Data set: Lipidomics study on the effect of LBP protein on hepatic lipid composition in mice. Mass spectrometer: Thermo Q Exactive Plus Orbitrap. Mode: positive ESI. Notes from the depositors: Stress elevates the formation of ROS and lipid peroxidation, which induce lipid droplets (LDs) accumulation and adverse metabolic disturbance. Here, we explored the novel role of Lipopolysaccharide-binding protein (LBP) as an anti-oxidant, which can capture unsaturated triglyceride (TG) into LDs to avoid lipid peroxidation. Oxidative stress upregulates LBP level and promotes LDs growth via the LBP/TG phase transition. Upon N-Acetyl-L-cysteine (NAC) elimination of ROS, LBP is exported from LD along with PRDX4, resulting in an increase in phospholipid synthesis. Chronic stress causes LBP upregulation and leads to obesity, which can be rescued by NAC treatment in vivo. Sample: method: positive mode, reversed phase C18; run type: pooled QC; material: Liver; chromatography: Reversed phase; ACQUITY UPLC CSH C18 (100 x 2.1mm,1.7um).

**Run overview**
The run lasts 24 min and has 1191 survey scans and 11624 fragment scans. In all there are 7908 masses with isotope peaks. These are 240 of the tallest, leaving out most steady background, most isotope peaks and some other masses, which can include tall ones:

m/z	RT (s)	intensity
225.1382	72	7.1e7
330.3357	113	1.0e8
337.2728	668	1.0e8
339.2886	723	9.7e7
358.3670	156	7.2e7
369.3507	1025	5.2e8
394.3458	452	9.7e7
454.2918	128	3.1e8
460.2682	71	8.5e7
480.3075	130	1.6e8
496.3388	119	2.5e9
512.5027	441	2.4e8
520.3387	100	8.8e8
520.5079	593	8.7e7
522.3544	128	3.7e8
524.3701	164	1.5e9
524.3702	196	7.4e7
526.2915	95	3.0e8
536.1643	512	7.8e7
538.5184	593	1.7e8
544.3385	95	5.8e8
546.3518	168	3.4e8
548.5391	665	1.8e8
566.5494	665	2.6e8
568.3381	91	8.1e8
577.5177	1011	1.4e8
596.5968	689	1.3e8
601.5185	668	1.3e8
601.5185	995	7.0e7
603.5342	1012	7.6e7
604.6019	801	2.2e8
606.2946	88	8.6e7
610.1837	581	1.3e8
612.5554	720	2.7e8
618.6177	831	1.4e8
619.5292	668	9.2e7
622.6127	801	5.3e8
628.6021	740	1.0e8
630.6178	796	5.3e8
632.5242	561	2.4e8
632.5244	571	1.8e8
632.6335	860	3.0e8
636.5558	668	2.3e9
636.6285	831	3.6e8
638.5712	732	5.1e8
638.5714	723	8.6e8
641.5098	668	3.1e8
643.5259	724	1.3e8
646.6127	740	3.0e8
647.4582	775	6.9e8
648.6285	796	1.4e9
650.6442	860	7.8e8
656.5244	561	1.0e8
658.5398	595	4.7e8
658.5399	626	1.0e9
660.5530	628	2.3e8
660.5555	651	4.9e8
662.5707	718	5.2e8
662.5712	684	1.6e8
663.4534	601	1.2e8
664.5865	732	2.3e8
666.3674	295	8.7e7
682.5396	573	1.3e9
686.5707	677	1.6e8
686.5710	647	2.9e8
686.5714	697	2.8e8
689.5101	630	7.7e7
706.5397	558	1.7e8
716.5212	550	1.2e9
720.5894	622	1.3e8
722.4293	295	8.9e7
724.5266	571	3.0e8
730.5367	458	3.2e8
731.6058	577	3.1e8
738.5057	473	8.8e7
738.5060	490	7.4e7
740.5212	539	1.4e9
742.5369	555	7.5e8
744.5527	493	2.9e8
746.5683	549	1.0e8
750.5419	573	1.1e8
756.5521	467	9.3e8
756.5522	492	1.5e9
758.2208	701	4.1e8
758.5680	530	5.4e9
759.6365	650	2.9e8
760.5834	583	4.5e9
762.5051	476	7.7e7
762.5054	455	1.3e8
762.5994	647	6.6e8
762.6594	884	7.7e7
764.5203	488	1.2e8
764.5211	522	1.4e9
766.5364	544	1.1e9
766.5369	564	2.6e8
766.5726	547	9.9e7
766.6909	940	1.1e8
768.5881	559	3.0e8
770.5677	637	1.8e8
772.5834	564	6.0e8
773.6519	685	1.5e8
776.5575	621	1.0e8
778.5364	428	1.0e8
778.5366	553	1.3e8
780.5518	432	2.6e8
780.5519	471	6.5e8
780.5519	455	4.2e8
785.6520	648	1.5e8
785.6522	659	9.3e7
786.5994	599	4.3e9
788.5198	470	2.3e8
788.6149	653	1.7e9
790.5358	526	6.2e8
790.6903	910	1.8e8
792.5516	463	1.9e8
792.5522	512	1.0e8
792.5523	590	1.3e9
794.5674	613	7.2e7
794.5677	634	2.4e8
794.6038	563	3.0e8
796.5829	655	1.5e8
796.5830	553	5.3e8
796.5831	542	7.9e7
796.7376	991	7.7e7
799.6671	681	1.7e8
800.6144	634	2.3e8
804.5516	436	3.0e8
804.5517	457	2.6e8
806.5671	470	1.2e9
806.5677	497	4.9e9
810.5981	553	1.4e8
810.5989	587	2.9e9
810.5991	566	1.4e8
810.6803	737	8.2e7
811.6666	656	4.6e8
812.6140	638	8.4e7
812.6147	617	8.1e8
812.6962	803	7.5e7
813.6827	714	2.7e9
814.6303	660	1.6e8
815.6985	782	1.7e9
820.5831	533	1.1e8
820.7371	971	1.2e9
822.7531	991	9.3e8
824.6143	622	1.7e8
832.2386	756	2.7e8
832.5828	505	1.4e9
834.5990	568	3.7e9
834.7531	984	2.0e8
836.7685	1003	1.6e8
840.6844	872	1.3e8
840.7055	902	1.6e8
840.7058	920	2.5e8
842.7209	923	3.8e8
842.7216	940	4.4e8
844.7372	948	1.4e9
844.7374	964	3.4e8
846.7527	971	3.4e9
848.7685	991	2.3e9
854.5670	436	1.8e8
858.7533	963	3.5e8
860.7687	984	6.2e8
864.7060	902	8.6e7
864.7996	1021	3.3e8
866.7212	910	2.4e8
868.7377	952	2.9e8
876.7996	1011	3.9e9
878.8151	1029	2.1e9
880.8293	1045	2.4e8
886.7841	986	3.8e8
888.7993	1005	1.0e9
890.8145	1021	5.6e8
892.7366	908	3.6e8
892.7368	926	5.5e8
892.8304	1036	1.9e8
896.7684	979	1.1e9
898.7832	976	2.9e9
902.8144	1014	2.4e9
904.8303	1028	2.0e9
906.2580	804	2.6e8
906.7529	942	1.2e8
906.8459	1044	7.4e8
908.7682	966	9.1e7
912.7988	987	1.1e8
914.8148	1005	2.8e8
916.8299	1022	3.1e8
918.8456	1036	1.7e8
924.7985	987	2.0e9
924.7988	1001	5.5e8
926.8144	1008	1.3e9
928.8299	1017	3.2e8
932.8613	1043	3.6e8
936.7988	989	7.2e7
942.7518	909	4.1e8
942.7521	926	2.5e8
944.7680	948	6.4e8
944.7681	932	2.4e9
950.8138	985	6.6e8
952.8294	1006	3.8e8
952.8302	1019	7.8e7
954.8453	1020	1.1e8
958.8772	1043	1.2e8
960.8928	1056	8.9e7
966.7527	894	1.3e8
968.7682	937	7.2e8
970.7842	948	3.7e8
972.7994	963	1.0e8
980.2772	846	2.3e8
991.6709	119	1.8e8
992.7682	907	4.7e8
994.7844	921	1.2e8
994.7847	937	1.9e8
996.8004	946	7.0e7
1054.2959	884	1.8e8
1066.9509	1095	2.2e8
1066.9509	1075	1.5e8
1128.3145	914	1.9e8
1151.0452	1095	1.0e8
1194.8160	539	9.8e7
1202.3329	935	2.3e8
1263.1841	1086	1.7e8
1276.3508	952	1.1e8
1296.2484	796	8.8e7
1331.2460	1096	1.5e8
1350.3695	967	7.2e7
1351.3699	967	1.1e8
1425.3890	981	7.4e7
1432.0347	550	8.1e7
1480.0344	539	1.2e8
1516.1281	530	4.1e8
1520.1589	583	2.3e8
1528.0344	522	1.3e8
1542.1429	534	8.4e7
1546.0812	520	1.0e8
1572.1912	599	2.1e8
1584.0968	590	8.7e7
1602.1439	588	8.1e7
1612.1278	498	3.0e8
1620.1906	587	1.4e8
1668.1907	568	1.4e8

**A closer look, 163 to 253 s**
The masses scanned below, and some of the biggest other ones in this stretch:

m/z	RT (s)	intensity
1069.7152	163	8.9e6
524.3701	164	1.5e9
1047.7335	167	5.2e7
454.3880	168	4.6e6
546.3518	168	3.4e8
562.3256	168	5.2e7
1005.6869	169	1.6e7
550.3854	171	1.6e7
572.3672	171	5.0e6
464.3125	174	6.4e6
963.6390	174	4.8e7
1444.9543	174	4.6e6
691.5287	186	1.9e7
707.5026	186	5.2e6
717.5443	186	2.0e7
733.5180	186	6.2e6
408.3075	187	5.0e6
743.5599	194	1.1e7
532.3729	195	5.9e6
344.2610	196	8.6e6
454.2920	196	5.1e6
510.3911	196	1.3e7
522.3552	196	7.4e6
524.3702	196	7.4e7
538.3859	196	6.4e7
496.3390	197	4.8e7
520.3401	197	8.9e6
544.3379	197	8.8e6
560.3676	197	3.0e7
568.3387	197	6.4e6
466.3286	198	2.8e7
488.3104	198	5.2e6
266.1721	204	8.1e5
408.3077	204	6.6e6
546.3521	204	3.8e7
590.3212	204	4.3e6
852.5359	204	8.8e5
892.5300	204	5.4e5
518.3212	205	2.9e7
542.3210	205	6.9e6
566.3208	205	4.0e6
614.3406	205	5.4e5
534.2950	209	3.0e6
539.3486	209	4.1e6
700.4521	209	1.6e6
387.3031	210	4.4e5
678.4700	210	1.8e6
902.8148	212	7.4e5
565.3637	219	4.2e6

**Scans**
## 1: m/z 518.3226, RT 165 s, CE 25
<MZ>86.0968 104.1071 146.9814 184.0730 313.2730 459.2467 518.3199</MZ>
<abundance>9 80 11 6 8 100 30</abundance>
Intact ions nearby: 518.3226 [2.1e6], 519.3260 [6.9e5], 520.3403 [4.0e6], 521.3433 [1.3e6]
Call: [M+Na]+ of LPC 16:0, C24H50NO7P; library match, given at the level the spectrum supports.
Assigned peaks: 86.0968 C5H12N+; 104.1071 C5H14NO+; 146.9814 C2H5NaO4P+; 518.3199 C24H50NNaO7P+ (precursor)

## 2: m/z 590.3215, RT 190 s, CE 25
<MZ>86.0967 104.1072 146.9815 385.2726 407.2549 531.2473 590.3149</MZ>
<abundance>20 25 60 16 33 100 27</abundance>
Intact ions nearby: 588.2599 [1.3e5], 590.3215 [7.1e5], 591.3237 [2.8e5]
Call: A weak lead: LPC 22:6, C30H50NO7P, [M+Na]+. Confidence 0.62.
Assigned peaks: 86.0967 C5H12N+; 104.1072 C5H14NO+; 146.9815 C2H5NaO4P+; 531.2473 C27H41NaO7P+ (loss of C3H9N)

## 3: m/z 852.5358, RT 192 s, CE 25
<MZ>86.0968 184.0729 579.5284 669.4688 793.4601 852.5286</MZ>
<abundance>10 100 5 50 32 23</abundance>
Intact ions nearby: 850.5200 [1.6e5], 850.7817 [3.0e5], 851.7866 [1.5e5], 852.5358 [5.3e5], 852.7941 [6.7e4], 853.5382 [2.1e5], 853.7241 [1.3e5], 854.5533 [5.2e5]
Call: Tentative composition C46H79NO11P+. This ion alone may not settle the call. Confidence 0.66.
Assigned peaks: 86.0968 C5H12N+; 184.0729 C5H15NO4P+

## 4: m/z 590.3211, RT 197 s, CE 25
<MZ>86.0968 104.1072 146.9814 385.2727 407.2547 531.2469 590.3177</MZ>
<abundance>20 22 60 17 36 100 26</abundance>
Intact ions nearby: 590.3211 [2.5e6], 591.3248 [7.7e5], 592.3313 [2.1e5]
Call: The ion is C30H50NNaO7P+. Confidence 0.97. Class: Glycerophospholipids.
Assigned peaks: 86.0968 C5H12N+; 104.1072 C5H14NO+; 146.9814 C2H5NaO4P+; 590.3177 C30H50NNaO7P+ (precursor)

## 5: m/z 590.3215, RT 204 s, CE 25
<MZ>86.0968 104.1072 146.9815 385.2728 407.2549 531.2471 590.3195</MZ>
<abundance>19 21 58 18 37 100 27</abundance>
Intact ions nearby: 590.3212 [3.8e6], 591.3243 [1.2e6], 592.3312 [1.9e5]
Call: A weak lead: LPC 22:6, C30H50NO7P, [M+Na]+. Confidence 0.62.
Assigned peaks: 86.0968 C5H12N+; 104.1072 C5H14NO+; 146.9815 C2H5NaO4P+; 531.2471 C27H41NaO7P+ (loss of C3H9N); 590.3195 C30H50NNaO7P+ (precursor)

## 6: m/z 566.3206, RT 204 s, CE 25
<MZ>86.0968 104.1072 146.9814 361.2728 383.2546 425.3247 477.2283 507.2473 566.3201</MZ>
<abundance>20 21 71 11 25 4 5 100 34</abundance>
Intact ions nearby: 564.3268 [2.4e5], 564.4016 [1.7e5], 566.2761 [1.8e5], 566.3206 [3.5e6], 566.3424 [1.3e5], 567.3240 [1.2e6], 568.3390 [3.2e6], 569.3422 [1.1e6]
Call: Ion C28H50NNaO7P+, likely [M+Na]+ of C28H50NO7P; structure open. Confidence 0.95. Class: Glycerophospholipids.
Assigned peaks: 86.0968 C5H12N+; 104.1072 C5H14NO+; 146.9814 C2H5NaO4P+; 361.2728 C21H38NaO3+; 507.2473 C25H41NaO7P+ (loss of C3H9N); 566.3201 C28H50NNaO7P+ (precursor)

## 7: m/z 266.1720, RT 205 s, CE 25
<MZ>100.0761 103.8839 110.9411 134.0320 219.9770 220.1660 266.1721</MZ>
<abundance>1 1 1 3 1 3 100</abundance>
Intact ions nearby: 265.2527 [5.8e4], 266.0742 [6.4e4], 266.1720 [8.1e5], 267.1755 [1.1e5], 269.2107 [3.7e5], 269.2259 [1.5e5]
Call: Tentative composition C13H25NNaO3+. This scan alone may not settle the call.

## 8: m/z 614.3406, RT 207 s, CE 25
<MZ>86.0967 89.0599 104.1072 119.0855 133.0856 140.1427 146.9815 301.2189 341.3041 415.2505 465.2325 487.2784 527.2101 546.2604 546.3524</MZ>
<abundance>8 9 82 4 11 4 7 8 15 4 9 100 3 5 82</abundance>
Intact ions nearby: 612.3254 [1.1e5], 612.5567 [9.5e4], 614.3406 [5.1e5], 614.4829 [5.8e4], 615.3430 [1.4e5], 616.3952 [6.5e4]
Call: Fragments with one fitting formula: 104.1072 C5H14NO+, 89.0599 C4H9O2+, 86.0967 C5H12N+. Possible markers: 104.1072 (choline).

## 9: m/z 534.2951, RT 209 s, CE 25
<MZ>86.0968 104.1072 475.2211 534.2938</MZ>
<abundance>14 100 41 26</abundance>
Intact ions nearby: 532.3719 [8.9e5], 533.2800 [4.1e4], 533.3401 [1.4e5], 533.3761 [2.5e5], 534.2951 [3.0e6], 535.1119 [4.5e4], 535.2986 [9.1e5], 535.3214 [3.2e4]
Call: This mass peaks at the same time as that of scan 1, and together they fit one molecule, C24H50NO7P, as [M+Na]+ there and [M+K]+ here. Probably LPC 16:0, C24H50NO7P, as [M+K]+. Confidence 0.82.
Assigned peaks: 86.0968 C5H12N+; 104.1072 C5H14NO+; 475.2211 C21H41KO7P+ (loss of C3H9N); 534.2938 C24H50KNO7P+ (precursor)

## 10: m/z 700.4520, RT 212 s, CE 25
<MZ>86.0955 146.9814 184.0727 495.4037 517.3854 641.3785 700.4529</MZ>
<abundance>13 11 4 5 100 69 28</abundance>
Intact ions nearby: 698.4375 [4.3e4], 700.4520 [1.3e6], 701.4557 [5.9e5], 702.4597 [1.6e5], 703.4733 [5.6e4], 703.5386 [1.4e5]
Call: Probably PC 27:1;O, C35H68NO9P, as [M+Na]+. Confidence 0.87.
Assigned peaks: 146.9814 C2H5NaO4P+; 517.3854 C30H54NaO5+; 641.3785 C32H59NaO9P+ (loss of C3H9N); 700.4529 C35H68NNaO9P+ (precursor)

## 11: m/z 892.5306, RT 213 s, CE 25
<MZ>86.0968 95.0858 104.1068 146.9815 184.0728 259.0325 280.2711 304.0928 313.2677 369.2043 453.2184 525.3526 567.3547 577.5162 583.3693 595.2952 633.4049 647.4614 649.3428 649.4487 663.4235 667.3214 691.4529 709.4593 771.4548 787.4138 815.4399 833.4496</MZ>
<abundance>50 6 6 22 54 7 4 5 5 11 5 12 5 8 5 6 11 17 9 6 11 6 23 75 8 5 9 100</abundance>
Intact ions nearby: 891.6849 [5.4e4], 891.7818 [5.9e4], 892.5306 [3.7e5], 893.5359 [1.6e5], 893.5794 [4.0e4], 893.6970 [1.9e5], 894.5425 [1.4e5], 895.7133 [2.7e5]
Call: Tentative composition C46H80NNaO12P+. This ion alone may not settle the call. Confidence 0.72.
Assigned peaks: 86.0968 C5H12N+; 95.0858 C7H11+; 104.1068 C5H14NO+; 146.9815 C2H5NaO4P+; 304.0928 C10H20NNaO6P+; 567.3547 C31H51O9+; 577.5162 C35H70NaO4+; 667.3214 C32H53NaO11P+

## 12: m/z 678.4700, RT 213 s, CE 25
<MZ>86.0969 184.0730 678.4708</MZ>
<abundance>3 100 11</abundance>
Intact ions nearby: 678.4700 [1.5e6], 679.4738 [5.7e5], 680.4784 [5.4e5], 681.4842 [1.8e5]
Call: Comes out with scan 10, and together they fit one molecule, C35H68NO9P, as [M+Na]+ there and [M+H]+ here. So this ion is probably C35H69NO9P+.
Assigned peaks: 184.0730 C5H15NO4P+; 678.4708 C35H69NO9P+ (precursor)

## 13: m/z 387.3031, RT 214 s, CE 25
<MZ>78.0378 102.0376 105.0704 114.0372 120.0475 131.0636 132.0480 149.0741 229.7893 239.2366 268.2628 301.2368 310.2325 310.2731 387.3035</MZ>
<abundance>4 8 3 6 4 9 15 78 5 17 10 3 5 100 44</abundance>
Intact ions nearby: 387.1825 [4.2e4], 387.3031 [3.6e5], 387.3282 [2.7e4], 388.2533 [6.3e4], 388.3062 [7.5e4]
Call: Ion C21H43N2O2S+, likely [M+H]+ of C21H42N2O2S; structure open. This scan alone may not settle the call. Confidence 0.75.
Assigned peaks: 102.0376 C4H8NS+; 114.0372 C5H8NS+; 131.0636 C5H11N2S+; 132.0480 C5H10NOS+; 149.0741 C5H13N2OS+; 239.2366 C16H31O+; 387.3035 C21H43N2O2S+ (precursor)
Chance of each structure for C21H42N2O2S [M+H]+: CCCCCCCCCCCCCCCC(=O)NCCC(=O)NCCS (in silico) (0.12); none of these (0.88)

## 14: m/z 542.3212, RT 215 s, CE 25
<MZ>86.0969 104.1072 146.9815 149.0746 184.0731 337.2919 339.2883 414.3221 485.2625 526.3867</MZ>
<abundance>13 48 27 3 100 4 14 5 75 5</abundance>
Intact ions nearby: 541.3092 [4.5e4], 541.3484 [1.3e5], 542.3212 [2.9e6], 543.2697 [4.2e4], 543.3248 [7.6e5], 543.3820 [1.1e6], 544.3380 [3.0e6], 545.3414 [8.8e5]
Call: Probably LPC 20:5, C28H48NO7P, as [M+H]+. This scan alone may not settle the call. Confidence 0.76.
Assigned peaks: 86.0969 C5H12N+; 104.1072 C5H14NO+; 184.0731 C5H15NO4P+

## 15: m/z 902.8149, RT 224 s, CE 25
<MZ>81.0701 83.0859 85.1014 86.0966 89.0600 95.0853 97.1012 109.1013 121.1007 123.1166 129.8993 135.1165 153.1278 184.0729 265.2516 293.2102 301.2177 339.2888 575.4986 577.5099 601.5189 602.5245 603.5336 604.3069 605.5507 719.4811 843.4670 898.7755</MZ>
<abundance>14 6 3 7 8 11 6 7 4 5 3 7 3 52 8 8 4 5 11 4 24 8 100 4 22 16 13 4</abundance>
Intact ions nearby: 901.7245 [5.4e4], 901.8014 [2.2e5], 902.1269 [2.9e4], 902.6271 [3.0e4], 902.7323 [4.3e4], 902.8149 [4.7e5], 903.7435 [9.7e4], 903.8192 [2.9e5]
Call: Lipid: TG 54:3 (C57H104O6, [M+NH4]+).
Assigned peaks: 81.0701 C6H9+; 83.0859 C6H11+; 95.0853 C7H11+; 97.1012 C7H13+; 109.1013 C8H13+; 123.1166 C9H15+; 135.1165 C10H15+; 301.2177 C20H29O2+; 339.2888 C21H39O3+; 601.5189 C39H69O4+; 603.5336 C39H71O4+; 605.5507 C39H73O4+

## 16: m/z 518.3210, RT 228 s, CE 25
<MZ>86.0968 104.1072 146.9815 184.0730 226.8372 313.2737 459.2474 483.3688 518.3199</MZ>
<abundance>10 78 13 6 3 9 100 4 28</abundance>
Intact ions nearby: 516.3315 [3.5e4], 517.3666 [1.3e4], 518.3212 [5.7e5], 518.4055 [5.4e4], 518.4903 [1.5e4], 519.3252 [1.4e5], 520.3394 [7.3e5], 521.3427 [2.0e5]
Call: LPC 16:0, C24H50NO7P, [M+Na]+ (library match). Compound class: lysophosphatidylcholine.
Assigned peaks: 86.0968 C5H12N+; 104.1072 C5H14NO+; 146.9815 C2H5NaO4P+; 313.2737 C19H37O3+; 459.2474 C21H41NaO7P+ (loss of C3H9N); 518.3199 C24H50NNaO7P+ (precursor)

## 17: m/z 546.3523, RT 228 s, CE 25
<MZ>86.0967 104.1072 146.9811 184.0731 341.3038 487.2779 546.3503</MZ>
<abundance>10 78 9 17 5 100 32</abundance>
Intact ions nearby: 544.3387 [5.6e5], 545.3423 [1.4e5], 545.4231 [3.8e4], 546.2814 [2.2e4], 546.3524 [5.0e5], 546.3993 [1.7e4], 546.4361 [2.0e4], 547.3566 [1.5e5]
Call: C26H54NO7P, seen as [M+Na]+: LPC 18:0.
Assigned peaks: 104.1072 C5H14NO+; 546.3503 C26H54NNaO7P+ (precursor)

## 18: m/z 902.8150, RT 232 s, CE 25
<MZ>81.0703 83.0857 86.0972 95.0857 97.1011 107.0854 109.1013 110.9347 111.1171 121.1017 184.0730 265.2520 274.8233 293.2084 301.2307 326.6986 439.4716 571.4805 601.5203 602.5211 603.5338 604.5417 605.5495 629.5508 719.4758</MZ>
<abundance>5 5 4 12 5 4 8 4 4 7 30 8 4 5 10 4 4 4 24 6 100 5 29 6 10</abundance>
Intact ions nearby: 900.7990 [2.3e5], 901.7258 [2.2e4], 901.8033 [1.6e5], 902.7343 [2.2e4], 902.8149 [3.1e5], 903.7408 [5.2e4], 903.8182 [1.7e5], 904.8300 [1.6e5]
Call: triacylglycerol; TG 54:3; C57H104O6; [M+NH4]+.
Assigned peaks: 81.0703 C6H9+; 83.0857 C6H11+; 95.0857 C7H11+; 97.1011 C7H13+; 107.0854 C8H11+; 109.1013 C8H13+; 111.1171 C8H15+; 121.1017 C9H13+; 265.2520 C18H33O+; 601.5203 C39H69O4+; 603.5338 C39H71O4+; 605.5495 C39H73O4+; 629.5508 C41H73O4+

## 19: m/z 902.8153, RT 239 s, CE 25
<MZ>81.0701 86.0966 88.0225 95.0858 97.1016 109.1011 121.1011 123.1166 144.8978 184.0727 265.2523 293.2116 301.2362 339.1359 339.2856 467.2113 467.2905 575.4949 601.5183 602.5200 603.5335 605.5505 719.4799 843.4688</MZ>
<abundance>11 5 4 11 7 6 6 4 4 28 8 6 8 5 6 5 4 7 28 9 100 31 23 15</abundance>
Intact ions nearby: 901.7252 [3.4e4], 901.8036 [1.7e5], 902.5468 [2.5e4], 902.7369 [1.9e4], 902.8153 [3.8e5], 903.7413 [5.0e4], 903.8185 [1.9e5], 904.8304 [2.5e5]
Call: triacylglycerol; TG 54:3; C57H104O6; [M+NH4]+.
Assigned peaks: 81.0701 C6H9+; 95.0858 C7H11+; 97.1016 C7H13+; 109.1011 C8H13+; 121.1011 C9H13+; 123.1166 C9H15+; 265.2523 C18H33O+; 293.2116 C18H29O3+; 601.5183 C39H69O4+; 603.5335 C39H71O4+; 605.5505 C39H73O4+

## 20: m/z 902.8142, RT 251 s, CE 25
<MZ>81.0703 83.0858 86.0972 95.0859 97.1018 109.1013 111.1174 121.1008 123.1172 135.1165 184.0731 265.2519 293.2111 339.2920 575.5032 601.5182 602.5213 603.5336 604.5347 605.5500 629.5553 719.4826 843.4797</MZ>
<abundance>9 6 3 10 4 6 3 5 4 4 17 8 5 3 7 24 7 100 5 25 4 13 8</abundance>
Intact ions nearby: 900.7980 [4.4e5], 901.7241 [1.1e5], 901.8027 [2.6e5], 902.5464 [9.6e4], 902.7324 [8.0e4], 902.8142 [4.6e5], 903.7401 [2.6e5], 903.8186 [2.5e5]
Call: Level 3: TG 54:3 | C57H104O6 | [M+NH4]+. Only the total of carbons and double bonds is known.
Assigned peaks: 81.0703 C6H9+; 83.0858 C6H11+; 95.0859 C7H11+; 109.1013 C8H13+; 121.1008 C9H13+; 135.1165 C10H15+; 293.2111 C18H29O3+; 575.5032 C37H67O4+; 601.5182 C39H69O4+; 603.5336 C39H71O4+; 605.5500 C39H73O4+

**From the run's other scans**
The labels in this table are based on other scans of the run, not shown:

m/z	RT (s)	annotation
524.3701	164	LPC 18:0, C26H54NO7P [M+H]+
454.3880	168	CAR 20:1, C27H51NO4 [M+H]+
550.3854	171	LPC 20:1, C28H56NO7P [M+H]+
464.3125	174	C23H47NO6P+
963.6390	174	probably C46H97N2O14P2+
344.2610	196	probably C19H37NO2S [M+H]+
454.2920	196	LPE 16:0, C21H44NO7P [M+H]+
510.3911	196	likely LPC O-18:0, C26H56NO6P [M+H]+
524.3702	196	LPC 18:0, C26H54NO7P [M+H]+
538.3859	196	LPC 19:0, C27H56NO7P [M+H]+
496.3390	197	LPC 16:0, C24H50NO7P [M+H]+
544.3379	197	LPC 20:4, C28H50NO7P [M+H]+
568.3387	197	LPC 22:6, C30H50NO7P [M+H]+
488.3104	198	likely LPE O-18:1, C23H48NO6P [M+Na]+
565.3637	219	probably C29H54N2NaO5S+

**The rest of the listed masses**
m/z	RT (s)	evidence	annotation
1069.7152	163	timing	probably [2M+Na]+ of the molecule that gives 524.3701 (LPC 18:0)
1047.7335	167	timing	probably [2M+H]+ of the molecule that gives 524.3701 (LPC 18:0)
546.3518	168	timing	probably [M+Na]+ of the molecule that gives 524.3701 (LPC 18:0)
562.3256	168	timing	probably [M+K]+ of the molecule that gives 524.3701 (LPC 18:0)
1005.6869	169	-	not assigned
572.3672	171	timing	probably [M+Na]+ of the molecule that gives 550.3854 (LPC 20:1)
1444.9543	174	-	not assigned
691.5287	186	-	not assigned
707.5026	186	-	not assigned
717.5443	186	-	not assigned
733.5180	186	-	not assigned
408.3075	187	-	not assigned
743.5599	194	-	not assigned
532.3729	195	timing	probably [M+Na]+ of the molecule that gives 510.3911 (likely LPC O-18:0)
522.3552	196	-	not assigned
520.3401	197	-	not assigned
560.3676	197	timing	probably [M+Na]+ of the molecule that gives 538.3859 (LPC 19:0)
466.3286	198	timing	probably [M+H]+ of the molecule that gives 488.3104 (likely LPE O-18:1)
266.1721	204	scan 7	tentatively C13H25NNaO3+
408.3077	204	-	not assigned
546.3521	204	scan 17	putatively LPC 18:0, C26H54NO7P [M+Na]+
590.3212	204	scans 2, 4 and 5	tentatively LPC 22:6, C30H50NO7P [M+Na]+
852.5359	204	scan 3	tentatively C46H79NO11P+
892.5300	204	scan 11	tentatively C46H80NNaO12P+
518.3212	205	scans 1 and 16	putatively LPC 16:0, C24H50NO7P [M+Na]+
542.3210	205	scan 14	likely LPC 20:5, C28H48NO7P [M+H]+
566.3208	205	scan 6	probably C28H50NO7P [M+Na]+
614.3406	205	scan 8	not assigned
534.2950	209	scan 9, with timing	probably [M+K]+ of the molecule that gives 518.3212 (putatively LPC 16:0)
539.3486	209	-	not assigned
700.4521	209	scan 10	likely PC 27:1;O, C35H68NO9P [M+Na]+
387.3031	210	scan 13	probably C21H42N2O2S [M+H]+
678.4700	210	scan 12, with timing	probably [M+H]+ of the molecule that gives 700.4521 (likely PC 27:1;O)
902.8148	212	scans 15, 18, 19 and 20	TG 54:3, C57H104O6 [M+NH4]+

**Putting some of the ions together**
- At 164 s, 5 masses probably come from one molecule, LPC 18:0 (C26H54NO7P): 524.3701 [M+H]+, 546.3518 [M+Na]+, 562.3256 [M+K]+, 1047.7335 [2M+H]+ and 1069.7152 [2M+Na]+.
- At 171 s, 2 masses probably come from one molecule, LPC 20:1 (C28H56NO7P): 550.3854 [M+H]+ and 572.3672 [M+Na]+.
- At 196 s, 2 masses probably come from one molecule, LPC 19:0 (C27H56NO7P): 538.3859 [M+H]+ and 560.3676 [M+Na]+.
- At 196 s, 2 masses probably come from one molecule, likely LPC O-18:0 (C26H56NO6P): 510.3911 [M+H]+ and 532.3729 [M+Na]+.
- At 198 s, 2 masses probably come from one molecule, likely LPE O-18:1 (C23H48NO6P): 488.3104 [M+Na]+ and 466.3286 [M+H]+.
- At 205 s, 2 masses probably come from one molecule, putatively LPC 16:0 (C24H50NO7P): 518.3212 [M+Na]+ and 534.2950 [M+K]+.
- At 209 s, 2 masses probably come from one molecule, likely PC 27:1;O (C35H68NO9P): 700.4521 [M+Na]+ and 678.4700 [M+H]+.